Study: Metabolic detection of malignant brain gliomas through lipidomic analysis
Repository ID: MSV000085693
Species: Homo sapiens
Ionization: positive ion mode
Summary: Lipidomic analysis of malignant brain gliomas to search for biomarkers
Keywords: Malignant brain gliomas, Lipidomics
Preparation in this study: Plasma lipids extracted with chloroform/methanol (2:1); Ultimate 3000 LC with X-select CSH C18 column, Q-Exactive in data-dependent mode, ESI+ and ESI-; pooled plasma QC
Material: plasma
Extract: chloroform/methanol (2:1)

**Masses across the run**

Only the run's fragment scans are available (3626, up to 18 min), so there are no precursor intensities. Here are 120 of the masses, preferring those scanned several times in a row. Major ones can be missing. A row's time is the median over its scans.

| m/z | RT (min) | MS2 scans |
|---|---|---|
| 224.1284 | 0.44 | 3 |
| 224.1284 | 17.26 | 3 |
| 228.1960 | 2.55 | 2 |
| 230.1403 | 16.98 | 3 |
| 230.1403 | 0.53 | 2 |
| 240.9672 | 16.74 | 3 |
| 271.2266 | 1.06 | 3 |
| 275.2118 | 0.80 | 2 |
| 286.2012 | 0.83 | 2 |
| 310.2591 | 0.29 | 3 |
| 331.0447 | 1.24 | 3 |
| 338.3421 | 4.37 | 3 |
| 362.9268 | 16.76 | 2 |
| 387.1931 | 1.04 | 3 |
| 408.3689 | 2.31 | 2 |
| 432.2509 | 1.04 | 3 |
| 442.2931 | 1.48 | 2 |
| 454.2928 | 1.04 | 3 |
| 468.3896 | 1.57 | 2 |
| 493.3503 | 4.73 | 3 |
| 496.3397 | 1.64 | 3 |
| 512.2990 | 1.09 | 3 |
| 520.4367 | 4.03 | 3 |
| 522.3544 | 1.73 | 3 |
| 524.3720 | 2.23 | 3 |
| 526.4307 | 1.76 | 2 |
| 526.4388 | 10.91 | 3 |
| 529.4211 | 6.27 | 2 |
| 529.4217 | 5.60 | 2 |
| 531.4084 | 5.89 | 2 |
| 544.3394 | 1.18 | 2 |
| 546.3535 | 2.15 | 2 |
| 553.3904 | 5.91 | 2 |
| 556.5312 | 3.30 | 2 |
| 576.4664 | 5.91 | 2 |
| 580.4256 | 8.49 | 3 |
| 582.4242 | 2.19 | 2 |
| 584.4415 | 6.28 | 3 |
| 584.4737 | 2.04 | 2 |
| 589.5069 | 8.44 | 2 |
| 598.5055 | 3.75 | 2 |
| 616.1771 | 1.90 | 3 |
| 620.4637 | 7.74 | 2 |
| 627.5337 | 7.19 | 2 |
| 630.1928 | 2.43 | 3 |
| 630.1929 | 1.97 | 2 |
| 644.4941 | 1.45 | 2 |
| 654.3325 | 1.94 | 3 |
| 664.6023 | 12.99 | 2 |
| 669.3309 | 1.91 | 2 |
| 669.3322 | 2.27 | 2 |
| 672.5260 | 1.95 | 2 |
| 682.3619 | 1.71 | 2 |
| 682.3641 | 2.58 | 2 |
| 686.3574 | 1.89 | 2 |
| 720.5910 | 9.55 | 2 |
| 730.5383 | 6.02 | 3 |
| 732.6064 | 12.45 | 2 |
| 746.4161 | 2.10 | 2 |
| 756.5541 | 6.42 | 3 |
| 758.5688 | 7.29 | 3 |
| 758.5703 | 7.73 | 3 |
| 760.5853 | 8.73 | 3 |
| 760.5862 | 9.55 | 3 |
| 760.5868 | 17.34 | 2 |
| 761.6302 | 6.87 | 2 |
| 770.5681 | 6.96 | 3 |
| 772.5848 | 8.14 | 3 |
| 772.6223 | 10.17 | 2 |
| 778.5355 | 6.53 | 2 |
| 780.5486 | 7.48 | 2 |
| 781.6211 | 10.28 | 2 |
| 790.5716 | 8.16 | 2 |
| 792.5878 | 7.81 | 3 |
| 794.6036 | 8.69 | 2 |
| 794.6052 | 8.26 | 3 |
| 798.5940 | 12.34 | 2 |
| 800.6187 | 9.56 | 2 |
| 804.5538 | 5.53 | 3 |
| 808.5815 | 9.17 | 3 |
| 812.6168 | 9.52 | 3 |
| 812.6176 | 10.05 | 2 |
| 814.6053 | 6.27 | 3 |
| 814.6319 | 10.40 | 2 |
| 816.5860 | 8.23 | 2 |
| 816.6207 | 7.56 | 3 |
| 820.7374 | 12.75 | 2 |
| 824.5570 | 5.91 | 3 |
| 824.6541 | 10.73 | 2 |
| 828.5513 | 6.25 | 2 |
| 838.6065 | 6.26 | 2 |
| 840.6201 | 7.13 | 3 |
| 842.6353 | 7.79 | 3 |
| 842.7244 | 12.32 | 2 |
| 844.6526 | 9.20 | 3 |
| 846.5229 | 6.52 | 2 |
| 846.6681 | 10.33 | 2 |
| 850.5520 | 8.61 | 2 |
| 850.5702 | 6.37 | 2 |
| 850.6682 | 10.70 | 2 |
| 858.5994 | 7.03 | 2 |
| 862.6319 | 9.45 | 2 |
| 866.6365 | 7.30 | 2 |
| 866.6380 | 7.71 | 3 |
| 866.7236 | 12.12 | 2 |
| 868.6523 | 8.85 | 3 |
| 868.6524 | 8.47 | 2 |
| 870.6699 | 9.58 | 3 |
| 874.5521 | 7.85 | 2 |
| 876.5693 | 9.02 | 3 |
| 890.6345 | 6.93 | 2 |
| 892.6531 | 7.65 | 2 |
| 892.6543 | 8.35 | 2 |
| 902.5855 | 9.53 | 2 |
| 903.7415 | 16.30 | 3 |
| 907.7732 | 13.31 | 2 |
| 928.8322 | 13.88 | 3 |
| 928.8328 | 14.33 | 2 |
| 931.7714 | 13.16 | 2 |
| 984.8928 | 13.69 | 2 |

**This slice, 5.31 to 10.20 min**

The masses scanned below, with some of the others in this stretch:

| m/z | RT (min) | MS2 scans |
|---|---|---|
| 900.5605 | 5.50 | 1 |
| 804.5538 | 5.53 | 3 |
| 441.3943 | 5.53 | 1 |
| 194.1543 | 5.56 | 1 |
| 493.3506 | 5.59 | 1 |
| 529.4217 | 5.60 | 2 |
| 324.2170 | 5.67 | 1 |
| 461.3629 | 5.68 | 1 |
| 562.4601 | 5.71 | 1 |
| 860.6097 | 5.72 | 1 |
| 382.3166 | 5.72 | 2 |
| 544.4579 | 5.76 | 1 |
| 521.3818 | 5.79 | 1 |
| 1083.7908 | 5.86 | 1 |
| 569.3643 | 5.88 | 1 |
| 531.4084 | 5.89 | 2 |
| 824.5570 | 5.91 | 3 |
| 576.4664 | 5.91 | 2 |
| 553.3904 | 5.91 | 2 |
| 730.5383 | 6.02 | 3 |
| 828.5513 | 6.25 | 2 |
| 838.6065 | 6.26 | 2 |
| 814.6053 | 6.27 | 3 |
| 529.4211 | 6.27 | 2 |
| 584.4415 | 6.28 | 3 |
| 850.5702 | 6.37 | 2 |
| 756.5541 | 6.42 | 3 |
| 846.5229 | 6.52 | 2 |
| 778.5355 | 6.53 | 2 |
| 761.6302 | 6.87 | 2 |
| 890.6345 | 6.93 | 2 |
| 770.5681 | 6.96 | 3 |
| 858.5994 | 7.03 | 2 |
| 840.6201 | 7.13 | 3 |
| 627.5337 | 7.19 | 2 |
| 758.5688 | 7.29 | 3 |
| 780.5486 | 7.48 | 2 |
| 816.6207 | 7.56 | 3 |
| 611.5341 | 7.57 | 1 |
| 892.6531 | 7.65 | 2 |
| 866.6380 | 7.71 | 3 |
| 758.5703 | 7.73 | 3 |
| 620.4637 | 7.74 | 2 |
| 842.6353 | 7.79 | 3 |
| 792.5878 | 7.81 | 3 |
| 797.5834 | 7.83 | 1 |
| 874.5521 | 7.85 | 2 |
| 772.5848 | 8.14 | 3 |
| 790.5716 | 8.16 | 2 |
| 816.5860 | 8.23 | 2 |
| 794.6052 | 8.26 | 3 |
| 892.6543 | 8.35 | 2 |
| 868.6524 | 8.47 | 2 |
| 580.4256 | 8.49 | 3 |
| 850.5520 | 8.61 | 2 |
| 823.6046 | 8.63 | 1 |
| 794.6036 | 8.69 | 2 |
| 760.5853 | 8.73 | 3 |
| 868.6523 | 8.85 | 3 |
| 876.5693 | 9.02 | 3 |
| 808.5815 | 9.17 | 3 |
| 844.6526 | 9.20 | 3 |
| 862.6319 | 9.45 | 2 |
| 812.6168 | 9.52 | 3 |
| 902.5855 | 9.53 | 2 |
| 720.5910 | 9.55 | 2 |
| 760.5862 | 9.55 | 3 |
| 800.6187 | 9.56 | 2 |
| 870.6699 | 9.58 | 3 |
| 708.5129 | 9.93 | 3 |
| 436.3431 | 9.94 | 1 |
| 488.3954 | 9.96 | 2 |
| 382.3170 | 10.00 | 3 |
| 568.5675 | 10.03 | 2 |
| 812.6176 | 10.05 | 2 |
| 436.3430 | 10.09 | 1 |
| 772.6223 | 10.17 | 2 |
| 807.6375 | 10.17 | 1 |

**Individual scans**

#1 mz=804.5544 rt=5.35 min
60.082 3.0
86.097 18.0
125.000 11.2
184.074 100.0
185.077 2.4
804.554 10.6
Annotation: [M+H]+ of PC 38:7, C46H78NO8P (rule-based lipid annotation).
Assigned peaks: 86.097 = C5H12N+ | 125.000 = C2H6O4P+ | 184.074 = C5H15NO4P+ | 804.554 = C46H79NO8P+ (precursor)

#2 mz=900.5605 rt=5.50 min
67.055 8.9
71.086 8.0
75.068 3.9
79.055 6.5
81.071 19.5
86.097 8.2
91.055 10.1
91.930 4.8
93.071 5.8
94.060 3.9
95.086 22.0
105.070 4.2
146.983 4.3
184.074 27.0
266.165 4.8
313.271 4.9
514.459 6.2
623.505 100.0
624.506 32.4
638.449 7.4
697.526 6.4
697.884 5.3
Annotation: Tentative composition C47H83NO13P+. Likely class: Glycerophospholipids. This scan alone may not settle the call.
Assigned peaks: 67.055 = C5H7+ | 71.086 = C5H11+ | 79.055 = C6H7+ | 81.071 = C6H9+ | 91.055 = C7H7+ | 93.071 = C7H9+ | 95.086 = C7H11+ | 105.070 = C8H9+ | 184.074 = C5H15NO4P+ | 697.526 = C40H73O9+

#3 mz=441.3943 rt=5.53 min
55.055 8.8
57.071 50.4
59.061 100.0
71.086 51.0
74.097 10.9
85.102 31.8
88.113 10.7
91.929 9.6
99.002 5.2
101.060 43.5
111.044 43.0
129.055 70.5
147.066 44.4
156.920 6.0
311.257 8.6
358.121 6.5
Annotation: Likely formula C27H52O4 ([M+H]+, ion C27H53O4+).
Assigned peaks: 55.055 = C4H7+ | 57.071 = C4H9+ | 71.086 = C5H11+ | 85.102 = C6H13+ | 101.060 = C5H9O2+ | 111.044 = C6H7O2+ | 129.055 = C6H9O3+ | 147.066 = C6H11O4+
Possible structures for C27H52O4 [M+H]+ (probability): CCCCCCCCCCCCCOC(=O)CCCCC(=O)OCCCCCCCC (in silico), p=14% | none of these, p=86%

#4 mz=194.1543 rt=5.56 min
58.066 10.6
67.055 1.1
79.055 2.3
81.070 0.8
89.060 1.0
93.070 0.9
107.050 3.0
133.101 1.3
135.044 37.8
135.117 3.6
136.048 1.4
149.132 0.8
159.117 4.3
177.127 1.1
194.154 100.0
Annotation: Likely formula C12H19NO ([M+H]+, ion C12H20NO+).

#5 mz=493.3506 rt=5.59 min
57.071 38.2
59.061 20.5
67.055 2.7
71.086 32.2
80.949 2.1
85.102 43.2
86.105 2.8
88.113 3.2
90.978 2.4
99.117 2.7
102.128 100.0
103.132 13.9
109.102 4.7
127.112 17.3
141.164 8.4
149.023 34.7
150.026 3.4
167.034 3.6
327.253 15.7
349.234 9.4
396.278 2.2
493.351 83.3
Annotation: The ion is C27H50NaO6+.
Assigned peaks: 57.071 = C4H9+ | 71.086 = C5H11+ | 85.102 = C6H13+ | 109.102 = C8H13+ | 127.112 = C8H15O+ | 141.164 = C10H21+ | 149.023 = C8H5O3+ | 327.253 = C17H36NaO4+ | 493.351 = C27H50NaO6+ (precursor)

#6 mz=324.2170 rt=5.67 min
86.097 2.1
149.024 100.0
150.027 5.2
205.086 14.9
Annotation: [M+NH4]+ of C18H26O4; a weak lead is 2-O-(3-methylbutyl) 1-O-pentyl benzene-1,2-dicarboxylate, CCCCCOC(=O)c1ccccc1C(=O)OCCC(C)C or something close to it.
Assigned peaks: 149.024 = C8H5O3+

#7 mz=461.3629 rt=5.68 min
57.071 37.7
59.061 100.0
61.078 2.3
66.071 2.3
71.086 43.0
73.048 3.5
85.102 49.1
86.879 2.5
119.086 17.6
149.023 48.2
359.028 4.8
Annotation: The ion is C29H49O4+.
Assigned peaks: 57.071 = C4H9+ | 71.086 = C5H11+ | 85.102 = C6H13+ | 119.086 = C9H11+ | 149.023 = C8H5O3+

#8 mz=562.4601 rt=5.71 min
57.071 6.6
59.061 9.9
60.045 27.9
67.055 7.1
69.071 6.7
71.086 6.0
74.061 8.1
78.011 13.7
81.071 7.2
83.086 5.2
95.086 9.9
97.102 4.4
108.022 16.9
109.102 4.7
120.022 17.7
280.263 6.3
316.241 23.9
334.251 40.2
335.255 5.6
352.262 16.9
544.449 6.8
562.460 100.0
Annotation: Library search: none. Tentative formulas, best first: C31H65NO5P+ 0.53. Top candidate: [M+H]+ of C31H64NO5P. Under C31H65NO5P+: peaks explained: 544.449 C31H63NO4P+, 352.262 C17H39NO4P+, 334.251 C17H37NO3P+, 109.102 C8H13+, 97.102 C7H13+, 95.086 C7H11+, 83.086 C6H11+, 81.071 C6H9+, 74.061 C3H8NO+, 71.086 C5H11+, 69.071 C5H9+, 67.055 C5H7+, 60.045 C2H6NO+, 57.071 C4H9+.

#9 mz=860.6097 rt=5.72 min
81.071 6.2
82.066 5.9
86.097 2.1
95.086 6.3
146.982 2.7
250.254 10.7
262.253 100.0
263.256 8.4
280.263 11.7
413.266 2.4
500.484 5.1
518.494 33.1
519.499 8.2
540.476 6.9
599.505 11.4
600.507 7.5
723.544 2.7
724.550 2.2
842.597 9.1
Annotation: A weak lead: Hex2Cer 34:2;O2, C46H85NO13, [M+H]+.
Assigned peaks: 81.071 = C6H9+ | 82.066 = C5H8N+ | 95.086 = C7H11+ | 250.254 = C17H32N+ | 262.253 = C18H32N+ | 280.263 = C18H34NO+ | 500.484 = C34H62NO+ | 518.494 = C34H64NO2+

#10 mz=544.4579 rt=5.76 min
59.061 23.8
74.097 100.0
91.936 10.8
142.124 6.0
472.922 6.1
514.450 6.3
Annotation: The ion is C31H62NO6+. This scan alone may not settle the call.
Assigned peaks: 514.450 = C30H60NO5+

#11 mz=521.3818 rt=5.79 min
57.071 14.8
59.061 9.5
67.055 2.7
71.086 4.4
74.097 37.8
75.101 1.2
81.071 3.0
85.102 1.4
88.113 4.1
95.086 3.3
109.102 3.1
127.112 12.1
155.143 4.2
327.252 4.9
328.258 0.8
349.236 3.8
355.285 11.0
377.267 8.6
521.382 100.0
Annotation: The ion is C29H54NaO6+. Likely class: Glycerolipids.
Assigned peaks: 57.071 = C4H9+ | 67.055 = C5H7+ | 71.086 = C5H11+ | 81.071 = C6H9+ | 95.086 = C7H11+ | 109.102 = C8H13+ | 127.112 = C8H15O+ | 155.143 = C10H19O+ | 327.252 = C17H36NaO4+ | 349.236 = C19H34NaO4+ | 377.267 = C21H38NaO4+ | 521.382 = C29H54NaO6+ (precursor)

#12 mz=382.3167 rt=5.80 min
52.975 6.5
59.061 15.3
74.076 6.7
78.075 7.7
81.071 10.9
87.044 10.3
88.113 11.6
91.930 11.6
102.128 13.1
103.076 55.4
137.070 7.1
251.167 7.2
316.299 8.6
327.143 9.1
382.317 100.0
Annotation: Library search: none. No formula scored well. By mass alone: 103.076 C5H11O2+, 102.128 C6H16N+, 88.113 C5H14N+, 87.044 C4H7O2+, 81.071 C6H9+, 59.061 C2H7N2+.

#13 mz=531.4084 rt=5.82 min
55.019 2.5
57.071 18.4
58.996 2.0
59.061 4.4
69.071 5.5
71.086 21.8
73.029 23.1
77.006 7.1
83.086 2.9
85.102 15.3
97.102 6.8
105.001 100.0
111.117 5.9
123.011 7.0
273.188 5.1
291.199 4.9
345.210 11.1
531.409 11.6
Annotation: C30H58O5S, [M+H]+: CCCCCCCCCCCCOC(=O)CCSCCC(=O)OCCCCCCC(O)CCCCC or an isomer (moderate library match). Chain, branch and double-bond positions are not determined.
Assigned peaks: 71.086 = C5H11+ | 73.029 = C3H5O2+ | 77.006 = C2H5OS+ | 83.086 = C6H11+ | 85.102 = C6H13+ | 97.102 = C7H13+ | 105.001 = C3H5O2S+ | 111.117 = C8H15+ | 123.011 = C3H7O3S+ | 273.188 = C15H29O2S+ | 291.199 = C15H31O3S+ | 345.210 = C18H33O4S+ | 531.409 = C30H59O5S+ (precursor)

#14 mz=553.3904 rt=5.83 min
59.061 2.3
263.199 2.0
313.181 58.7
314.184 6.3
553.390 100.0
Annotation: Elutes with scan 13, and together they fit one molecule, C30H58O5S, as [M+H]+ there and [M+Na]+ here. So this ion is probably C30H58NaO5S+.
Assigned peaks: 313.181 = C15H30NaO3S+ | 553.390 = C30H58NaO5S+ (precursor)
Possible structures for C30H58O5S [M+Na]+ (probability): Didodecyl 3,3'-sulphinylbispropionate, CCCCCCCCCCCCOC(=O)CC[S+]([O-])CCC(=O)OCCCCCCCCCCCC, p=37% | none of these, p=63%

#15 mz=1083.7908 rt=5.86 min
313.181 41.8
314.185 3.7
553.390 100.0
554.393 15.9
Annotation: Comes out with scan 13, and together they fit one molecule, C30H58O5S, as [M+H]+ there and [2M+Na]+ here. That would make the ion C60H116NaO10S2+.

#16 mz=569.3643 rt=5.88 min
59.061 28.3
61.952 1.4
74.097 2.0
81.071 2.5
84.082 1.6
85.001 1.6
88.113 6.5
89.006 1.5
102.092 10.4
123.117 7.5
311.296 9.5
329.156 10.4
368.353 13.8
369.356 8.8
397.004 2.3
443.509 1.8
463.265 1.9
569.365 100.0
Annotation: Appears at about the same time as scan 13, and together they fit one molecule, C30H58O5S, as [M+H]+ there and [M+K]+ here. That would make the ion C30H58KO5S+.

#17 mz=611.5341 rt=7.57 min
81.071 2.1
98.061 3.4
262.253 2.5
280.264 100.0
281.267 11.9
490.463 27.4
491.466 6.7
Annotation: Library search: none. Tentative formulas, best first: C36H71N2O5+ 0.33.

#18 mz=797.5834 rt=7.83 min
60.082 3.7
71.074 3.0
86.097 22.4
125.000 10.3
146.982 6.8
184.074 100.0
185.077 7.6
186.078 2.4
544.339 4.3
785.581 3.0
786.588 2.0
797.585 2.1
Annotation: Tentative composition C42H83N2NaO8P+. Another ion of the same compound would help confirm this.
Assigned peaks: 86.097 = C5H12N+ | 146.982 = C2H5NaO4P+ | 544.339 = C26H52NNaO7P+ | 797.585 = C42H83N2NaO8P+ (precursor)

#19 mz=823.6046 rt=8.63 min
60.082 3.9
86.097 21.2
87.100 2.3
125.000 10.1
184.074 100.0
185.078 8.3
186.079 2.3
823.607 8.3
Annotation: Tentative composition C47H85NO8P+.

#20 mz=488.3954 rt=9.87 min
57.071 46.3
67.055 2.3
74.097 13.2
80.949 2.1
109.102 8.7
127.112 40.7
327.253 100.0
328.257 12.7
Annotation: Tentative composition C27H54NO6+.
Assigned peaks: 57.071 = C4H9+ | 109.102 = C8H13+ | 127.112 = C8H15O+ | 327.253 = C19H35O4+

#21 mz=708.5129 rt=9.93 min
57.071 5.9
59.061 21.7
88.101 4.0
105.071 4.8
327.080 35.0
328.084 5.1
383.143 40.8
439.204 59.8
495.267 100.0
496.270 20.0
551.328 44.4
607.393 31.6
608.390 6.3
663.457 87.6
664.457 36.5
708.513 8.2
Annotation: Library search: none. No formula scored well. Neutral losses: C2H7N to 663.457. By mass alone: 59.061 C2H7N2+, 57.071 C4H9+.

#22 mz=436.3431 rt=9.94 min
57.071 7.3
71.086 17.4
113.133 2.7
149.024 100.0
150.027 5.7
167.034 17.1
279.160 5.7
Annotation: Likely formula C26H42O4 ([M+NH4]+, ion C26H46NO4+).
Assigned peaks: 57.071 = C4H9+ | 71.086 = C5H11+ | 149.024 = C8H5O3+ | 167.034 = C8H7O4+ | 279.160 = C16H23O4+
Possible structures for C26H42O4 [M+NH4]+ (probability): Dinonyl phthalate, CCCCCCCCCOC(=O)c1ccccc1C(=O)OCCCCCCCCC, p=11% | Octyl decyl phthalate, CCCCCCCCCCOC(=O)c1ccccc1C(=O)OCCCCCCCC, p=5% | 1-O-heptyl 2-O-undecyl benzene-1,2-dicarboxylate, CCCCCCCCCCCOC(=O)c1ccccc1C(=O)OCCCCCCC, p=4% | bis(2-ethylheptyl) benzene-1,2-dicarboxylate, CCCCCC(CC)COC(=O)c1ccccc1C(=O)OCC(CC)CCCCC, p=3% | none of these, p=77%

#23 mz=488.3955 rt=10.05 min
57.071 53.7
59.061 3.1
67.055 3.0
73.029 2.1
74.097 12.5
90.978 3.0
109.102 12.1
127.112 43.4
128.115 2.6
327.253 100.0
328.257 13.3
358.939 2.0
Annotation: Tentative composition C27H54NO6+.
Assigned peaks: 57.071 = C4H9+ | 109.102 = C8H13+ | 127.112 = C8H15O+ | 327.253 = C19H35O4+

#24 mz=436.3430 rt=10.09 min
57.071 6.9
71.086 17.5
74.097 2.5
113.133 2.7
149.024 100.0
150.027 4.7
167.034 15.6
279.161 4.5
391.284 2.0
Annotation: Likely formula C26H42O4 ([M+NH4]+, ion C26H46NO4+).
Assigned peaks: 57.071 = C4H9+ | 71.086 = C5H11+ | 149.024 = C8H5O3+ | 167.034 = C8H7O4+ | 279.161 = C16H23O4+
Possible structures for C26H42O4 [M+NH4]+ (probability): Dinonyl phthalate, CCCCCCCCCOC(=O)c1ccccc1C(=O)OCCCCCCCCC, p=11% | Octyl decyl phthalate, CCCCCCCCCCOC(=O)c1ccccc1C(=O)OCCCCCCCC, p=5% | 1-O-heptyl 2-O-undecyl benzene-1,2-dicarboxylate, CCCCCCCCCCCOC(=O)c1ccccc1C(=O)OCCCCCCC, p=4% | bis(2-ethylheptyl) benzene-1,2-dicarboxylate, CCCCCC(CC)COC(=O)c1ccccc1C(=O)OCC(CC)CCCCC, p=3% | none of these, p=77%

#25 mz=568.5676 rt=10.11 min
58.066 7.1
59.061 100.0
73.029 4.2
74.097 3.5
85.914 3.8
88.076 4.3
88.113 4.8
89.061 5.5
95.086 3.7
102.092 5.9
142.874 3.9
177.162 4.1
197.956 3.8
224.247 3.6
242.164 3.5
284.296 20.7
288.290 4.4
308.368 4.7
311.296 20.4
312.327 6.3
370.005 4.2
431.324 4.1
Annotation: The ion is C36H74NO3+. This scan alone may not settle the call. Some main peaks are unassigned, so the spectrum may be mixed.

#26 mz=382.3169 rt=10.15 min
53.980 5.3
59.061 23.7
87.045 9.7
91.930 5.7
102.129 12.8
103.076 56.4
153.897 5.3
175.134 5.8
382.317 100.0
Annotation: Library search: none. No formula scored well. By mass alone: 103.076 C5H11O2+, 102.129 C6H16N+, 87.045 C4H7O2+, 59.061 C2H7N2+.

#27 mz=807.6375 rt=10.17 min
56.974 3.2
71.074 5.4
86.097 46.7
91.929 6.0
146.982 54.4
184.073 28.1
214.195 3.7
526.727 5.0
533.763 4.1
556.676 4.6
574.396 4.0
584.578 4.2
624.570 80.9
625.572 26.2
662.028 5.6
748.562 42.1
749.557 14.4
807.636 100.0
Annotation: A weak lead: SM 40:2;O2, C45H89N2O6P, [M+Na]+.
Assigned peaks: 86.097 = C5H12N+ | 146.982 = C2H5NaO4P+ | 624.570 = C40H75NNaO2+ | 748.562 = C42H80NNaO6P+ | 749.557 = C41H79N2NaO6P+ | 807.636 = C45H89N2NaO6P+ (precursor)

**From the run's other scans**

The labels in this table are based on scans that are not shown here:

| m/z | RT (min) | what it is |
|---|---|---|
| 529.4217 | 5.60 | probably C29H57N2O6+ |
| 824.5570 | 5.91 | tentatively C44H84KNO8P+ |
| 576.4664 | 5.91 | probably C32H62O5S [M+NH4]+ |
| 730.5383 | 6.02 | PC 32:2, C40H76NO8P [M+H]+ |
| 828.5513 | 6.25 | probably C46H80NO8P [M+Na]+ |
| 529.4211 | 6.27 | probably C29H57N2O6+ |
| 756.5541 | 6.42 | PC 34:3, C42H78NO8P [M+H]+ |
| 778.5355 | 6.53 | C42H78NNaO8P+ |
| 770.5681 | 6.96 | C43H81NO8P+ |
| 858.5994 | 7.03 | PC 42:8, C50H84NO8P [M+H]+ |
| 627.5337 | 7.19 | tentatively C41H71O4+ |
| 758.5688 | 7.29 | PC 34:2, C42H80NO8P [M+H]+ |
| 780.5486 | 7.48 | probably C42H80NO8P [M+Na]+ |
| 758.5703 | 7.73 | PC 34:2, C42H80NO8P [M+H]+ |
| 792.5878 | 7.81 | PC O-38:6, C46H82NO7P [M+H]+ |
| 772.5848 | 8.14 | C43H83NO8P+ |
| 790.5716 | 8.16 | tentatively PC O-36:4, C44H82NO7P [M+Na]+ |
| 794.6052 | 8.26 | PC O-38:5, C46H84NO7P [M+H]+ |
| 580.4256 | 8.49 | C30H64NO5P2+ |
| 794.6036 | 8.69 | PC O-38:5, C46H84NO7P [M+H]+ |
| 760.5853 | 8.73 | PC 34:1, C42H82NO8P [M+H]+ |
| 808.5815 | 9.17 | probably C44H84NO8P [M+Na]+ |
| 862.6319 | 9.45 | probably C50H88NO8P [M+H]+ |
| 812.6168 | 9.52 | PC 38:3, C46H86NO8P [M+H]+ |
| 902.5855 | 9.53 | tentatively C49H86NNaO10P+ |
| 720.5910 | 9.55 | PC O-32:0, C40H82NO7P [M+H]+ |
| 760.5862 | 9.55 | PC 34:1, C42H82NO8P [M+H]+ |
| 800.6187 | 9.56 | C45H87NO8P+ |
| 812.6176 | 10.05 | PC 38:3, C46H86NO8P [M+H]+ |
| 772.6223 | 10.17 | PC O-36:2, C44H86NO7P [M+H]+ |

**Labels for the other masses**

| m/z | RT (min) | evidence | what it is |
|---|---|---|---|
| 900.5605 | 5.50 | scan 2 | tentatively C47H83NO13P+ |
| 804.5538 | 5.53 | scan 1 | PC 38:7, C46H78NO8P [M+H]+ |
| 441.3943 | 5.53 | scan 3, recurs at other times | probably C27H52O4 [M+H]+ (perhaps background, or a peak's tail) |
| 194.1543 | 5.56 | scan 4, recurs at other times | probably C12H19NO [M+H]+ (perhaps background, or a peak's tail) |
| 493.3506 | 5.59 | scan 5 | C27H50NaO6+ |
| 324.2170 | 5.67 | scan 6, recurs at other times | tentatively 2-O-(3-methylbutyl) 1-O-pentyl benzene-1,2-dicarboxylate or an isomer, C18H26O4 [M+NH4]+, usually a lab contaminant (perhaps background, or a peak's tail) |
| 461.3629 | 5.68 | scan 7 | C29H49O4+ |
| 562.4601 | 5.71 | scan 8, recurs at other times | unknown (perhaps background, or a peak's tail) |
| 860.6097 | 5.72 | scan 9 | tentatively Hex2Cer 34:2;O2, C46H85NO13 [M+H]+ |
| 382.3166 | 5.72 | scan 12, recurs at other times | unknown (perhaps background, or a peak's tail) |
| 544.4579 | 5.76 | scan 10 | probably C31H62NO6+ |
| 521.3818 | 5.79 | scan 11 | C29H54NaO6+ |
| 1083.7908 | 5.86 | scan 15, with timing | probably [2M+Na]+ of the molecule that gives 531.4084 (tentatively CCCCCCCCCCCCOC(=O)CCSCCC(=O)OCCCCCCC(O)CCCCC or an isomer), usually a lab contaminant |
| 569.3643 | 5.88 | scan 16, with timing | probably [M+K]+ of the molecule that gives 531.4084 (tentatively CCCCCCCCCCCCOC(=O)CCSCCC(=O)OCCCCCCC(O)CCCCC or an isomer), usually a lab contaminant |
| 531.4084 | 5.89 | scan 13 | tentatively CCCCCCCCCCCCOC(=O)CCSCCC(=O)OCCCCCCC(O)CCCCC or an isomer, C30H58O5S [M+H]+, usually a lab contaminant |
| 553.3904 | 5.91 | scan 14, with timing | probably [M+Na]+ of the molecule that gives 531.4084 (tentatively CCCCCCCCCCCCOC(=O)CCSCCC(=O)OCCCCCCC(O)CCCCC or an isomer), usually a lab contaminant |
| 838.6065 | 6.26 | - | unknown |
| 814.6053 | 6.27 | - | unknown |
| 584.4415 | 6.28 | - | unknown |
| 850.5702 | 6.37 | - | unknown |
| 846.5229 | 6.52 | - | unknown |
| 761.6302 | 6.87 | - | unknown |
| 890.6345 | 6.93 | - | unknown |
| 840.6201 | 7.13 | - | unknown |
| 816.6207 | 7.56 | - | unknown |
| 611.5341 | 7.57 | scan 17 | unknown |
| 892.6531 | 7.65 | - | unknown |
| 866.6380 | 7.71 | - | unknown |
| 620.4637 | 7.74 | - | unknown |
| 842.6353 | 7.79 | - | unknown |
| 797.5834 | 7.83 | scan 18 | tentatively C42H83N2NaO8P+ |
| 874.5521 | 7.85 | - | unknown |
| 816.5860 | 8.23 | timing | probably [M+Na]+ of the molecule that gives 794.6052 (PC O-38:5) |
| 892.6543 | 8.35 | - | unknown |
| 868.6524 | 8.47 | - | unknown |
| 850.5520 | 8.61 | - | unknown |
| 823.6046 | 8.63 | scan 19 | perhaps an isotope peak of C47H85NO8P+ |
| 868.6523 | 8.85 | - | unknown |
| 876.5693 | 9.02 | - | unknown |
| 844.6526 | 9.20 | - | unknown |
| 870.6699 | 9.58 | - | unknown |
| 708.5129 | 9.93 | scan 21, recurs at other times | unknown (perhaps background, or a peak's tail) |
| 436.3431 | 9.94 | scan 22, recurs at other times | probably C26H42O4 [M+NH4]+ (perhaps background, or a peak's tail) |
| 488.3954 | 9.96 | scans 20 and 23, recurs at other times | tentatively C27H54NO6+ (perhaps background, or a peak's tail) |
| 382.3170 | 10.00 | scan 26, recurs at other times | unknown (perhaps background, or a peak's tail) |
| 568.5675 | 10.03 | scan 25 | probably C36H74NO3+ (the spectrum may be mixed) |
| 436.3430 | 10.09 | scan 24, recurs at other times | probably C26H42O4 [M+NH4]+ (perhaps background, or a peak's tail) |
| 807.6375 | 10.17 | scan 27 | tentatively SM 40:2;O2, C45H89N2O6P [M+Na]+ |

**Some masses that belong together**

- At 5.89 min, 4 masses probably come from one molecule, tentatively CCCCCCCCCCCCOC(=O)CCSCCC(=O)OCCCCCCC(O)CCCCC or an isomer (C30H58O5S), usually a lab contaminant: 531.4084 [M+H]+, 553.3904 [M+Na]+, 569.3643 [M+K]+ and 1083.7908 [2M+Na]+.
- At 8.26 min, 2 masses probably come from one molecule, PC O-38:5 (C46H84NO7P): 794.6052 [M+H]+ and 816.5860 [M+Na]+.